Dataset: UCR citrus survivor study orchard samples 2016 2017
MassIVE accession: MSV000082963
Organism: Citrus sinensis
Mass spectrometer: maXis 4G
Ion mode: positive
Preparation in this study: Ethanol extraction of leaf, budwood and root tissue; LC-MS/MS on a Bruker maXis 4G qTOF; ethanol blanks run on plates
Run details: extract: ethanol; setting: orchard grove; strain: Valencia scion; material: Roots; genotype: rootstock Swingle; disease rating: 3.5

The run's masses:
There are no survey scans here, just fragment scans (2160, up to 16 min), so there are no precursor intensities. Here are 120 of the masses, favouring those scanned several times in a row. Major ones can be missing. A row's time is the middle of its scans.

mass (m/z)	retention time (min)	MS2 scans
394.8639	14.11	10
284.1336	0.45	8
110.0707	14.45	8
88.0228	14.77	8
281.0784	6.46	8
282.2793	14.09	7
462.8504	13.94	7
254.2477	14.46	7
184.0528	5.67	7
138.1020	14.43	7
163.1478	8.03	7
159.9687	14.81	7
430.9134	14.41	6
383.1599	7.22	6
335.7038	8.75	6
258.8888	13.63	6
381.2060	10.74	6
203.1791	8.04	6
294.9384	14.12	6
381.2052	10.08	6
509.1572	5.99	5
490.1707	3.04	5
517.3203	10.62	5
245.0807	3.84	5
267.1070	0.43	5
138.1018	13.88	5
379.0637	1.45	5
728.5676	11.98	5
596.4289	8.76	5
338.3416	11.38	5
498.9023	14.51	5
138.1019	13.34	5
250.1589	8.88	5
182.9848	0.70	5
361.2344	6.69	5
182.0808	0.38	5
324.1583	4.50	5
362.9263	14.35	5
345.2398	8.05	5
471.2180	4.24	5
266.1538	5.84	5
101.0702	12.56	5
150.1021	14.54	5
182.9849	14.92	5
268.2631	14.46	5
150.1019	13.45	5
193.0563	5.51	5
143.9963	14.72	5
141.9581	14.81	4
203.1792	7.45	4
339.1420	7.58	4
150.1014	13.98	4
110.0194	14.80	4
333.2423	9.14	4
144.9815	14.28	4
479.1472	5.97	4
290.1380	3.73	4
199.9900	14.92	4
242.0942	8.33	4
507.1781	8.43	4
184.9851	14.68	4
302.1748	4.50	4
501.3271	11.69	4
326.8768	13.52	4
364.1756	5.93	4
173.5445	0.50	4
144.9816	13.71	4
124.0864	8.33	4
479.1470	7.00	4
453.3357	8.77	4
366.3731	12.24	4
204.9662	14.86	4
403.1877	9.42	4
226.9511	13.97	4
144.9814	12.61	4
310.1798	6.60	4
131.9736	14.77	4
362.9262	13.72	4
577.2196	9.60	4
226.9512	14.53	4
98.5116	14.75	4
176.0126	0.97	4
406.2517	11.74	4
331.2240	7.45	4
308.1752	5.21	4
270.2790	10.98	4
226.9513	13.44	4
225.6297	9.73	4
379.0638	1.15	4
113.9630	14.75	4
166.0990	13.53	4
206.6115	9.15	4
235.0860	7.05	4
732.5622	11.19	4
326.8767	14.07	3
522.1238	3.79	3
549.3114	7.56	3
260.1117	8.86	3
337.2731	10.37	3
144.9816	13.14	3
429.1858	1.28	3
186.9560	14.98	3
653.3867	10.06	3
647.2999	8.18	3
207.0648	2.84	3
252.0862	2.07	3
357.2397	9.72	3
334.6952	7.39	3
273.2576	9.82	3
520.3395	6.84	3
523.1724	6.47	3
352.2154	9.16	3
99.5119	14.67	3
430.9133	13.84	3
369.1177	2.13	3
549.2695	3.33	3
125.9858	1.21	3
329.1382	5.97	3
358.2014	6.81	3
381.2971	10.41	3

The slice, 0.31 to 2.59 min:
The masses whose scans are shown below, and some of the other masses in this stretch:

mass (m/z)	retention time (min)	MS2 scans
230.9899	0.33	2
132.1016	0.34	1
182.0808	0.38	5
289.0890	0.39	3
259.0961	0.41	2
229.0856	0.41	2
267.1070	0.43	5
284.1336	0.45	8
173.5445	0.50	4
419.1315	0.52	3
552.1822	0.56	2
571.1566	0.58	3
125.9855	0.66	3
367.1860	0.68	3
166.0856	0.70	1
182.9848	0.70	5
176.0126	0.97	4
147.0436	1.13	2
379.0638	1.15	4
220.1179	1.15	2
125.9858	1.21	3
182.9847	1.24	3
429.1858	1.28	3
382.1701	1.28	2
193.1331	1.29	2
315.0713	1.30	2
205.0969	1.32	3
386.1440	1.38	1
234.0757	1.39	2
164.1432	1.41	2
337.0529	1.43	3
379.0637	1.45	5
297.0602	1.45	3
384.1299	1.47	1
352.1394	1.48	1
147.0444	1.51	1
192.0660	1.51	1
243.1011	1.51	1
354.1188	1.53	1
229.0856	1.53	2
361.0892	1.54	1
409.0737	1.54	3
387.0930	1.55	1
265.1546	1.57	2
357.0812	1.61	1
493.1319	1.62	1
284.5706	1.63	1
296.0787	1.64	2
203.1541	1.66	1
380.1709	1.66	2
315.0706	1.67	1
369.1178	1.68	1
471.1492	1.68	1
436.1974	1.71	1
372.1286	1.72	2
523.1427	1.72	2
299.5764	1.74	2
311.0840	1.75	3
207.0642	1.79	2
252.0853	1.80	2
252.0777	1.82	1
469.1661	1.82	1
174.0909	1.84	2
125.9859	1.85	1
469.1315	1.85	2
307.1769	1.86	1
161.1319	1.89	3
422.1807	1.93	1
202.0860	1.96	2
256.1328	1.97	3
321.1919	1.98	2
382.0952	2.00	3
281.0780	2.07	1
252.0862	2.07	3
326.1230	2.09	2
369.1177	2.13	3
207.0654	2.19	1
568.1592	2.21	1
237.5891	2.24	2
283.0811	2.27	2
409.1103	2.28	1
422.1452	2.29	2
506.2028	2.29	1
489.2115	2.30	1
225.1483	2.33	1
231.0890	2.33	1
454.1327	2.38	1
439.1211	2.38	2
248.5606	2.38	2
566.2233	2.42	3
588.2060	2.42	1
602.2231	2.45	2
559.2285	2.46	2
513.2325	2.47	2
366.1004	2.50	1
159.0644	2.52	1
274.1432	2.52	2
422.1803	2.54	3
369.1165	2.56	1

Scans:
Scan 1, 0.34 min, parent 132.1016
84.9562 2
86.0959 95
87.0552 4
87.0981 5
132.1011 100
Likely formula C6H13NO2 ([M+H]+, ion C6H14NO2+).
Candidates for C6H13NO2 [M+H]+, with the chance of each: 2-(propylamino)propanoic acid, CCCNC(C)C(=O)O 0.10; Leucine, CC(C)CC(N)C(=O)O 0.09; other 0.81

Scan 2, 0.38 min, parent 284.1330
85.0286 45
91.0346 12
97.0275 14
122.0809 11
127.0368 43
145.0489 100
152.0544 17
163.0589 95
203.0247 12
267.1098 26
Likely formula C10H18O8 ([M+NH4]+, ion C10H22NO8+).

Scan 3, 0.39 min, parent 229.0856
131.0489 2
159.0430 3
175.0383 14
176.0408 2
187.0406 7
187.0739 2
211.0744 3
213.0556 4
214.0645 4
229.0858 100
Likely formula C14H12O3 ([M+H]+, ion C14H13O3+).
Candidates for C14H12O3 [M+H]+, with the chance of each: Seselin, CC1(C)C=Cc2c(ccc3ccc(=O)oc23)O1 0.19; Xanthyletin, CC1(C)C=Cc2cc3ccc(=O)oc3cc2O1 0.11; other 0.70

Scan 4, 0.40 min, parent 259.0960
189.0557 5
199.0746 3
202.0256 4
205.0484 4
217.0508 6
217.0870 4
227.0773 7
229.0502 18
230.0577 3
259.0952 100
Composition C15H15O4+; not identified further.
Candidates for C15H14O4 [M+H]+, with the chance of each: 5-Methoxyseselin, COc1cc2c(c3oc(=O)ccc13)C=CC(C)(C)O2 0.09; 4-methoxy-8,8-dimethylpyrano[2,3-f]chromen-2-one, COc1cc(=O)oc2c3c(ccc12)OC(C)(C)C=C3 0.05; 5-methoxy-2,2-dimethylpyrano[3,2-h]chromen-9-one, COc1cc2ccc(=O)oc2c2c1C=CC(C)(C)O2 0.05; other 0.81

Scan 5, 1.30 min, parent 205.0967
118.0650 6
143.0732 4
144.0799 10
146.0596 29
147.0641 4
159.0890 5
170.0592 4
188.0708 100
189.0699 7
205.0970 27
C11H12N2O2, seen as [M+H]+. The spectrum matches Tryptophan, NC(Cc1c[nH]c2ccccc12)C(=O)O (MSI level 2). The spectrum does not separate it from O=C(O)CNCc1c[nH]c2ccccc12.

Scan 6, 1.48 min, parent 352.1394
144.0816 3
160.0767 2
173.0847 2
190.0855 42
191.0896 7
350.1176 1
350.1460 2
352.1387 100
Likely formula C17H21NO7 ([M+H]+, ion C17H22NO7+).
Candidates for C17H21NO7 [M+H]+, with the chance of each: Cn1c(=O)cc(COC2OC(CO)C(O)C(O)C2O)c2ccccc21 (in silico) 0.09; Cn1c(COC2OC(CO)C(O)C(O)C2O)cc(=O)c2ccccc21 (in silico) 0.08; other 0.83

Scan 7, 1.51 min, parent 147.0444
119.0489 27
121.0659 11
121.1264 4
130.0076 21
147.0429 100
Tentative composition C9H7O2+.

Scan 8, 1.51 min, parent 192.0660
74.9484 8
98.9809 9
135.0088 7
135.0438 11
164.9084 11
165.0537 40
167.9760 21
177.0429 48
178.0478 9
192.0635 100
Tentative composition C10H10NO3+.
Candidates for C10H9NO3 [M+H]+, with the chance of each: 2-(6-methoxy-1,3-benzodioxol-4-yl)acetonitrile, COc1cc(CC#N)c2c(c1)OCO2 0.04; 2-(5-methoxy-1,3-benzodioxol-4-yl)acetonitrile, COc1ccc2c(c1CC#N)OCO2 0.03; 2-(4-methoxy-1,3-benzodioxol-5-yl)acetonitrile, COc1c(CC#N)ccc2c1OCO2 0.03; other 0.90

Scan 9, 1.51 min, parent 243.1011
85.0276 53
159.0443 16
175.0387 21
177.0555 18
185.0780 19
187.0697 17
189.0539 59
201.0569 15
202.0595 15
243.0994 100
Composition C15H15O3+; not identified further.

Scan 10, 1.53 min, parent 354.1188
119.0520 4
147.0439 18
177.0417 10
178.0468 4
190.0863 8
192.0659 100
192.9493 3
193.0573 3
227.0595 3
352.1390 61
Likely formula C16H19NO8 ([M+H]+, ion C16H20NO8+).

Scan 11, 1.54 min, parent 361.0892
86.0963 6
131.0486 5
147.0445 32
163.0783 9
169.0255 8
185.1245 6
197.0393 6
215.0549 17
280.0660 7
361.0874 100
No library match. No formula scored well. By mass alone: 86.0963 C5H12N+. Possible markers: 86.0963 (leucine or isoleucine immonium).

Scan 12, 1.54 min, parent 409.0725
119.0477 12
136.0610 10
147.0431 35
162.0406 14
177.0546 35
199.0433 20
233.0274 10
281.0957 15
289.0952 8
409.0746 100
Tentative composition C16H18NaO11+. This scan alone may not settle the call.

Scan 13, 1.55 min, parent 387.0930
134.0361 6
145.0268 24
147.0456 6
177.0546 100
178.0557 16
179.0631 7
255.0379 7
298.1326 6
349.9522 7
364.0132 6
Likely formula C16H18O11 ([M+H]+, ion C16H19O11+). This scan alone may not settle the call.
Candidates for C16H18O11 [M+H]+, with the chance of each: O-Feruloylgalactaric acid, COc1cc(C=CC(=O)OC(C(=O)O)C(O)C(O)C(O)C(=O)O)ccc1O 0.26; other 0.74

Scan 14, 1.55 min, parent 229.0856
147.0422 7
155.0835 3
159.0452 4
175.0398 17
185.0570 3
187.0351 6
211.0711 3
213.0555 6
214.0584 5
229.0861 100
Likely formula C14H12O3 ([M+H]+, ion C14H13O3+). Likely class: Coumarins and derivatives. This scan alone may not settle the call.
Candidates for C14H12O3 [M+H]+, with the chance of each: Seselin, CC1(C)C=Cc2c(ccc3ccc(=O)oc23)O1 0.08; angenomalin, C=C(C)C1Cc2c(ccc3ccc(=O)oc23)O1 0.07; other 0.85

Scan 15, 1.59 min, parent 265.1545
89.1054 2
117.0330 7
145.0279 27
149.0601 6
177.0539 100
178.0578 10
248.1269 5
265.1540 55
Feruloylputrescine, C14H20N2O3, [M+H]+, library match (level 2). SMILES COc1cc(C=CC(=O)NCCCCN)ccc1O

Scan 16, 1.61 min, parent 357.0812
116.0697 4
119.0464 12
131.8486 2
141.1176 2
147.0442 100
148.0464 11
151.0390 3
Tentative composition C15H17O10+. This ion alone may not settle the call.

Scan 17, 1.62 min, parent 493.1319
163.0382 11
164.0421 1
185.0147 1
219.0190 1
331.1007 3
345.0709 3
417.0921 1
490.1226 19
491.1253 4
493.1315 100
Composition C21H26NaO12+; not identified further.

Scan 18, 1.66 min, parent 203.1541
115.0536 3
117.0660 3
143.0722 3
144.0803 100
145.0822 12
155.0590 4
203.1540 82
Composition C13H19N2+; not identified further.

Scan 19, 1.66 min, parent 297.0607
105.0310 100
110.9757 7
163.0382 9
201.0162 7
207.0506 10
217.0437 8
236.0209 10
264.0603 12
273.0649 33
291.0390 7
Tentative composition C13H13O8+. This scan alone may not settle the call. Much of the strong signal is not assigned to this ion.

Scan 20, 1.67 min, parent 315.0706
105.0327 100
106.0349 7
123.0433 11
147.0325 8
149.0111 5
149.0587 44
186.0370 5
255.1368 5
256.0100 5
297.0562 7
Tentative composition C13H15O9+. This ion alone may not settle the call.

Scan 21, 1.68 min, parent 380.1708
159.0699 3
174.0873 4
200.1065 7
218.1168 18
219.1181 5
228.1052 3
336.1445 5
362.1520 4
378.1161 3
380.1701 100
Likely formula C19H25NO7 ([M+H]+, ion C19H26NO7+). This scan alone may not settle the call.

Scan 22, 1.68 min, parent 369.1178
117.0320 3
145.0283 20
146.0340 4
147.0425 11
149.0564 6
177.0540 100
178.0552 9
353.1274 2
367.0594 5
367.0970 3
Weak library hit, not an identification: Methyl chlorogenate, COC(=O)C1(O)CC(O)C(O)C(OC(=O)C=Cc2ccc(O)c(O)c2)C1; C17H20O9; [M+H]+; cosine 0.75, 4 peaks. No formula scored well.

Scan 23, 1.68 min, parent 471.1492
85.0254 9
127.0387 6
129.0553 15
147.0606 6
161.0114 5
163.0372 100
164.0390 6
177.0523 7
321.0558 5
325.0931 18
Likely formula C21H26O12 ([M+H]+, ion C21H27O12+). Much of the strong signal is not assigned to this ion.

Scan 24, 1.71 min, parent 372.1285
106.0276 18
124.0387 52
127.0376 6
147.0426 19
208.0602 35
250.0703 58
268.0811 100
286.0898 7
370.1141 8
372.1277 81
Likely formula C16H21NO9 ([M+H]+, ion C16H22NO9+).
Candidates for C16H21NO9 [M+H]+, with the chance of each: CC(C)(OC1OC(COC(=O)c2cccnc2)C(O)C(O)C1O)C(=O)O (in silico) 0.13; other 0.87

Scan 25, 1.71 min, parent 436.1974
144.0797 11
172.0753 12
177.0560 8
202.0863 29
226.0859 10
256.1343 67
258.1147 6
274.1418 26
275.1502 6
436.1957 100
Likely formula C22H29NO8 ([M+H]+, ion C22H30NO8+). Likely class: Quinolines and derivatives.

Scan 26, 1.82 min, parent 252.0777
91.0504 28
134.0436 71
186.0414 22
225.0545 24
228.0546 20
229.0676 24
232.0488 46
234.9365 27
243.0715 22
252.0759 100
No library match. No formula scored well.

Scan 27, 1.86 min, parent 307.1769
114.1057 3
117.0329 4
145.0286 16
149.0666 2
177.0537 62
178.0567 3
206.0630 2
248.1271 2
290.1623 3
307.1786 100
[M+H]+ of C15H22N4O3. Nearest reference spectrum Feruloyl agmatine, O(C)c1cc(C=CC(=O)NCCCCN=C(N)N)ccc1O; the fit is partial, so an isomer is as likely.

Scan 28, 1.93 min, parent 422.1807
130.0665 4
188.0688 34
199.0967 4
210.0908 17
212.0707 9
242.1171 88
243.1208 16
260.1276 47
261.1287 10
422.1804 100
Likely formula C21H27NO8 ([M+H]+, ion C21H28NO8+).
Candidates for C21H27NO8 [M+H]+, with the chance of each: COc1c2c(nc3ccccc13)OC(C)(C)C(OC1OC(CO)C(O)C(O)C1O)C2 (in silico) 0.12; other 0.88

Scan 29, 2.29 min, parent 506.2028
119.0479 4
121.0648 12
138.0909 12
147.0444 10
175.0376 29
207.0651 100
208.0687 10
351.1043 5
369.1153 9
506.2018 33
Likely formula C25H31NO10 ([M+H]+, ion C25H32NO10+).
Candidates for C25H31NO10 [M+H]+, with the chance of each: COc1cc(C=CC(=O)OCC2OC(Oc3ccc(CCN)cc3)C(O)C(O)C2O)cc(OC)c1O (in silico) 0.19; other 0.81

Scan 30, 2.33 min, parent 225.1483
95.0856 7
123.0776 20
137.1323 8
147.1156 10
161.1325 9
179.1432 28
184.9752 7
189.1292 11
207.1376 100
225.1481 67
Composition C13H21O3+; not identified further.

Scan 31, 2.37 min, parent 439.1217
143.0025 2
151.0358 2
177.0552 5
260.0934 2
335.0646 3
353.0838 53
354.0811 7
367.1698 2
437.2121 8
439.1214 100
Likely formula C18H24O11 ([M+Na]+, ion C18H24NaO11+). This scan alone may not settle the call.
Candidates for C18H24O11 [M+Na]+, with the chance of each: COc1cc(C(=O)OCC2OC(OC(C)(C)C(=O)O)C(O)C(O)C2O)ccc1O (in silico) 0.17; other 0.83

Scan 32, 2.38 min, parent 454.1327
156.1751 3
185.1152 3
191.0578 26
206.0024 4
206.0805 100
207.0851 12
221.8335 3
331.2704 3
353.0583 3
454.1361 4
Tentative composition C20H24NO11+.

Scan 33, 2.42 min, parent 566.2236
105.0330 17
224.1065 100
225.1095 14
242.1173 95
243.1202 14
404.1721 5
Likely formula C27H35NO12 ([M+H]+, ion C27H36NO12+).

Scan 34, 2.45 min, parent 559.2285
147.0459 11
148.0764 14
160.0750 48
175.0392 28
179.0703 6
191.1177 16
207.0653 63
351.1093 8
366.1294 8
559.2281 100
Likely formula C28H34N2O10 ([M+H]+, ion C28H35N2O10+).
Candidates for C28H34N2O10 [M+H]+, with the chance of each: CNCCc1c[nH]c2ccc(OC3OC(COC(=O)C=Cc4cc(OC)c(O)c(OC)c4)C(O)C(O)C3O)cc12 (in silico) 0.16; other 0.84

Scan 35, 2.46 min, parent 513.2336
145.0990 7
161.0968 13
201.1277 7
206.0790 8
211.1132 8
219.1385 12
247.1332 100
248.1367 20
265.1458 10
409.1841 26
Likely formula C25H36O11 ([M+H]+, ion C25H37O11+).

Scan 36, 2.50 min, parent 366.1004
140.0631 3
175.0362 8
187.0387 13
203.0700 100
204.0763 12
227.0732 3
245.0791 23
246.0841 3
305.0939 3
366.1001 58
Composition C17H20NO6S+; not identified further.

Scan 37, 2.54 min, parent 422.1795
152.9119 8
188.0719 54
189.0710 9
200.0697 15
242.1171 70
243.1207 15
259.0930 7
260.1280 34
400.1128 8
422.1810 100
Likely formula C21H27NO8 ([M+H]+, ion C21H28NO8+).

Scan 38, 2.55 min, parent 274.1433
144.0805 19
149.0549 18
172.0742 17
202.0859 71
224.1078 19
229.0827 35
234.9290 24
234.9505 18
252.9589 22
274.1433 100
Tentative composition C16H20NO3+.

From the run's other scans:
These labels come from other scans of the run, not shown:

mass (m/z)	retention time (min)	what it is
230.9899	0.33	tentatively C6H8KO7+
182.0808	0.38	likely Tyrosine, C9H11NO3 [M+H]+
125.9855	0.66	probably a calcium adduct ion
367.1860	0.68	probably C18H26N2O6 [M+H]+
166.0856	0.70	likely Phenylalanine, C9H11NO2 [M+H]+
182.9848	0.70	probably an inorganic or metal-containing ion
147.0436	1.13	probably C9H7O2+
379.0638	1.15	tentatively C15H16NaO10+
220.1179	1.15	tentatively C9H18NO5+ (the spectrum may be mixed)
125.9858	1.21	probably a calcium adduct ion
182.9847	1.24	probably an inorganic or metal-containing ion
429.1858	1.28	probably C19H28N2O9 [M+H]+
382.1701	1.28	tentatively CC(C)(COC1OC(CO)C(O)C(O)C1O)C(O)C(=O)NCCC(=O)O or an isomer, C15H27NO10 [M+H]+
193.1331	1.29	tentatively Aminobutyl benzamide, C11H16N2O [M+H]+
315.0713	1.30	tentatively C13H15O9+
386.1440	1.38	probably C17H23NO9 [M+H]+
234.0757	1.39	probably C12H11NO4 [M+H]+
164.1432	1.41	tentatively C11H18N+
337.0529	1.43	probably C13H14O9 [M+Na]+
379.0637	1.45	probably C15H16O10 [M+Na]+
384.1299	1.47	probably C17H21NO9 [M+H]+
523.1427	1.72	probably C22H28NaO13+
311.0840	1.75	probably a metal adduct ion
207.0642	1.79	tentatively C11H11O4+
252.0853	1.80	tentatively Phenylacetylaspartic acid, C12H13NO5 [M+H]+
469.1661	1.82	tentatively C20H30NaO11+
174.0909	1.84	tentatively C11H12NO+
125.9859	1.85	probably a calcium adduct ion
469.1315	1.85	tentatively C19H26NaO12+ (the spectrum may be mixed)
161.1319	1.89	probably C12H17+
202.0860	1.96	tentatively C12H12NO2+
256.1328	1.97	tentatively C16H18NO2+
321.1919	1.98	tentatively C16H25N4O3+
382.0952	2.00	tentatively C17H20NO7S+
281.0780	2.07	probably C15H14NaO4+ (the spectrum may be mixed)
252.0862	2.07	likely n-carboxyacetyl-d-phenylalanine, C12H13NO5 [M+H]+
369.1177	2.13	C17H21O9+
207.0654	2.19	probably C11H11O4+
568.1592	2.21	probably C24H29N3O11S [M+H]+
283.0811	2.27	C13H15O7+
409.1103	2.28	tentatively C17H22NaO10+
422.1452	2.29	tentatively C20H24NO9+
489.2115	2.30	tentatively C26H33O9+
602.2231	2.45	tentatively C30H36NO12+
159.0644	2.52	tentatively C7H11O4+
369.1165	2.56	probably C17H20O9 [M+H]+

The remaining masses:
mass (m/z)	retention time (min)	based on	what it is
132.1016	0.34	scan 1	probably C6H13NO2 [M+H]+
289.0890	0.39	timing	probably [M+Na]+ of the molecule that gives 284.1336 (C10H18O8)
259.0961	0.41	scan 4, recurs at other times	C15H15O4+ (perhaps background, or a peak's tail)
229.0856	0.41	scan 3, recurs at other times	probably C14H12O3 [M+H]+ (perhaps background, or a peak's tail)
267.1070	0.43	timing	probably [M+H]+ of the molecule that gives 284.1336 (C10H18O8)
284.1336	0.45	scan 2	probably C10H18O8 [M+NH4]+
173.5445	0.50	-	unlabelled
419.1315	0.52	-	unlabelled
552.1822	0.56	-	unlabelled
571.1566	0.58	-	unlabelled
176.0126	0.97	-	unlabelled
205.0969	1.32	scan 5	putatively Tryptophan or an isomer, C11H12N2O2 [M+H]+
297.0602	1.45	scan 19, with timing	probably [M+H-H2O]+ of the molecule that gives 337.0529 (C13H14O9)
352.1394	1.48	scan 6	probably C17H21NO7 [M+H]+
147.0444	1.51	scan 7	tentatively C9H7O2+
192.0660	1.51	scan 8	tentatively C10H10NO3+
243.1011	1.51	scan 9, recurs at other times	probably C15H15O3+ (perhaps background, or a peak's tail)
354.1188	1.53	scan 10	probably C16H19NO8 [M+H]+
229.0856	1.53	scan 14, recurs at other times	probably C14H12O3 [M+H]+ (perhaps background, or a peak's tail)
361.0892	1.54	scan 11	unlabelled
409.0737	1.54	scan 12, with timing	probably [M+Na]+ of the molecule that gives 387.0930 (C16H18O11)
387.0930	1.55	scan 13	probably C16H18O11 [M+H]+
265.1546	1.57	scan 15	putatively Feruloylputrescine, C14H20N2O3 [M+H]+
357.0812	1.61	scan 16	tentatively C15H17O10+
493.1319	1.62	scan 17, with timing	probably [M+Na]+ of the molecule that gives 471.1492 (C21H26O12)
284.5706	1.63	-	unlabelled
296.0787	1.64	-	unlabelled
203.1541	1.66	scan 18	C13H19N2+
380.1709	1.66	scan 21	probably C19H25NO7 [M+H]+
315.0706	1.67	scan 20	tentatively C13H15O9+
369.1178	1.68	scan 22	unlabelled
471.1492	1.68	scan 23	probably C21H26O12 [M+H]+ (the spectrum may be mixed)
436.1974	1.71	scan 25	probably C22H29NO8 [M+H]+
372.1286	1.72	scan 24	probably C16H21NO9 [M+H]+
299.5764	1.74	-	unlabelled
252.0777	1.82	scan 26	unlabelled
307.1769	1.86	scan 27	tentatively Feruloyl agmatine or an isomer, C15H22N4O3 [M+H]+
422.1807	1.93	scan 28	probably C21H27NO8 [M+H]+
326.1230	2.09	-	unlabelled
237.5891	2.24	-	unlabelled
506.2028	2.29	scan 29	probably C25H31NO10 [M+H]+
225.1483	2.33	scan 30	C13H21O3+
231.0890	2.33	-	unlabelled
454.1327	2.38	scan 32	tentatively C20H24NO11+
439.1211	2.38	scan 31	probably C18H24O11 [M+Na]+
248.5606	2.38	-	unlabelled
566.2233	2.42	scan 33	probably C27H35NO12 [M+H]+
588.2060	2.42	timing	probably [M+Na]+ of the molecule that gives 566.2233 (C27H35NO12)
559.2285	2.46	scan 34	probably C28H34N2O10 [M+H]+
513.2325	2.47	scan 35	probably C25H36O11 [M+H]+
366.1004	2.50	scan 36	C17H20NO6S+
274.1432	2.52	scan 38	tentatively C16H20NO3+
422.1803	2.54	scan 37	probably C21H27NO8 [M+H]+

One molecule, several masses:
- At 0.45 min, 3 masses probably come from one molecule, C10H18O8: 284.1336 [M+NH4]+, 267.1070 [M+H]+ and 289.0890 [M+Na]+.
- At 1.43 min, 2 masses probably come from one molecule, C13H14O9: 337.0529 [M+Na]+ and 297.0602 [M+H-H2O]+.
- At 1.55 min, 2 masses probably come from one molecule, C16H18O11: 387.0930 [M+H]+ and 409.0737 [M+Na]+.
- At 1.68 min, 2 masses probably come from one molecule, C21H26O12: 471.1492 [M+H]+ and 493.1319 [M+Na]+.
- At 2.42 min, 2 masses probably come from one molecule, C27H35NO12: 566.2233 [M+H]+ and 588.2060 [M+Na]+.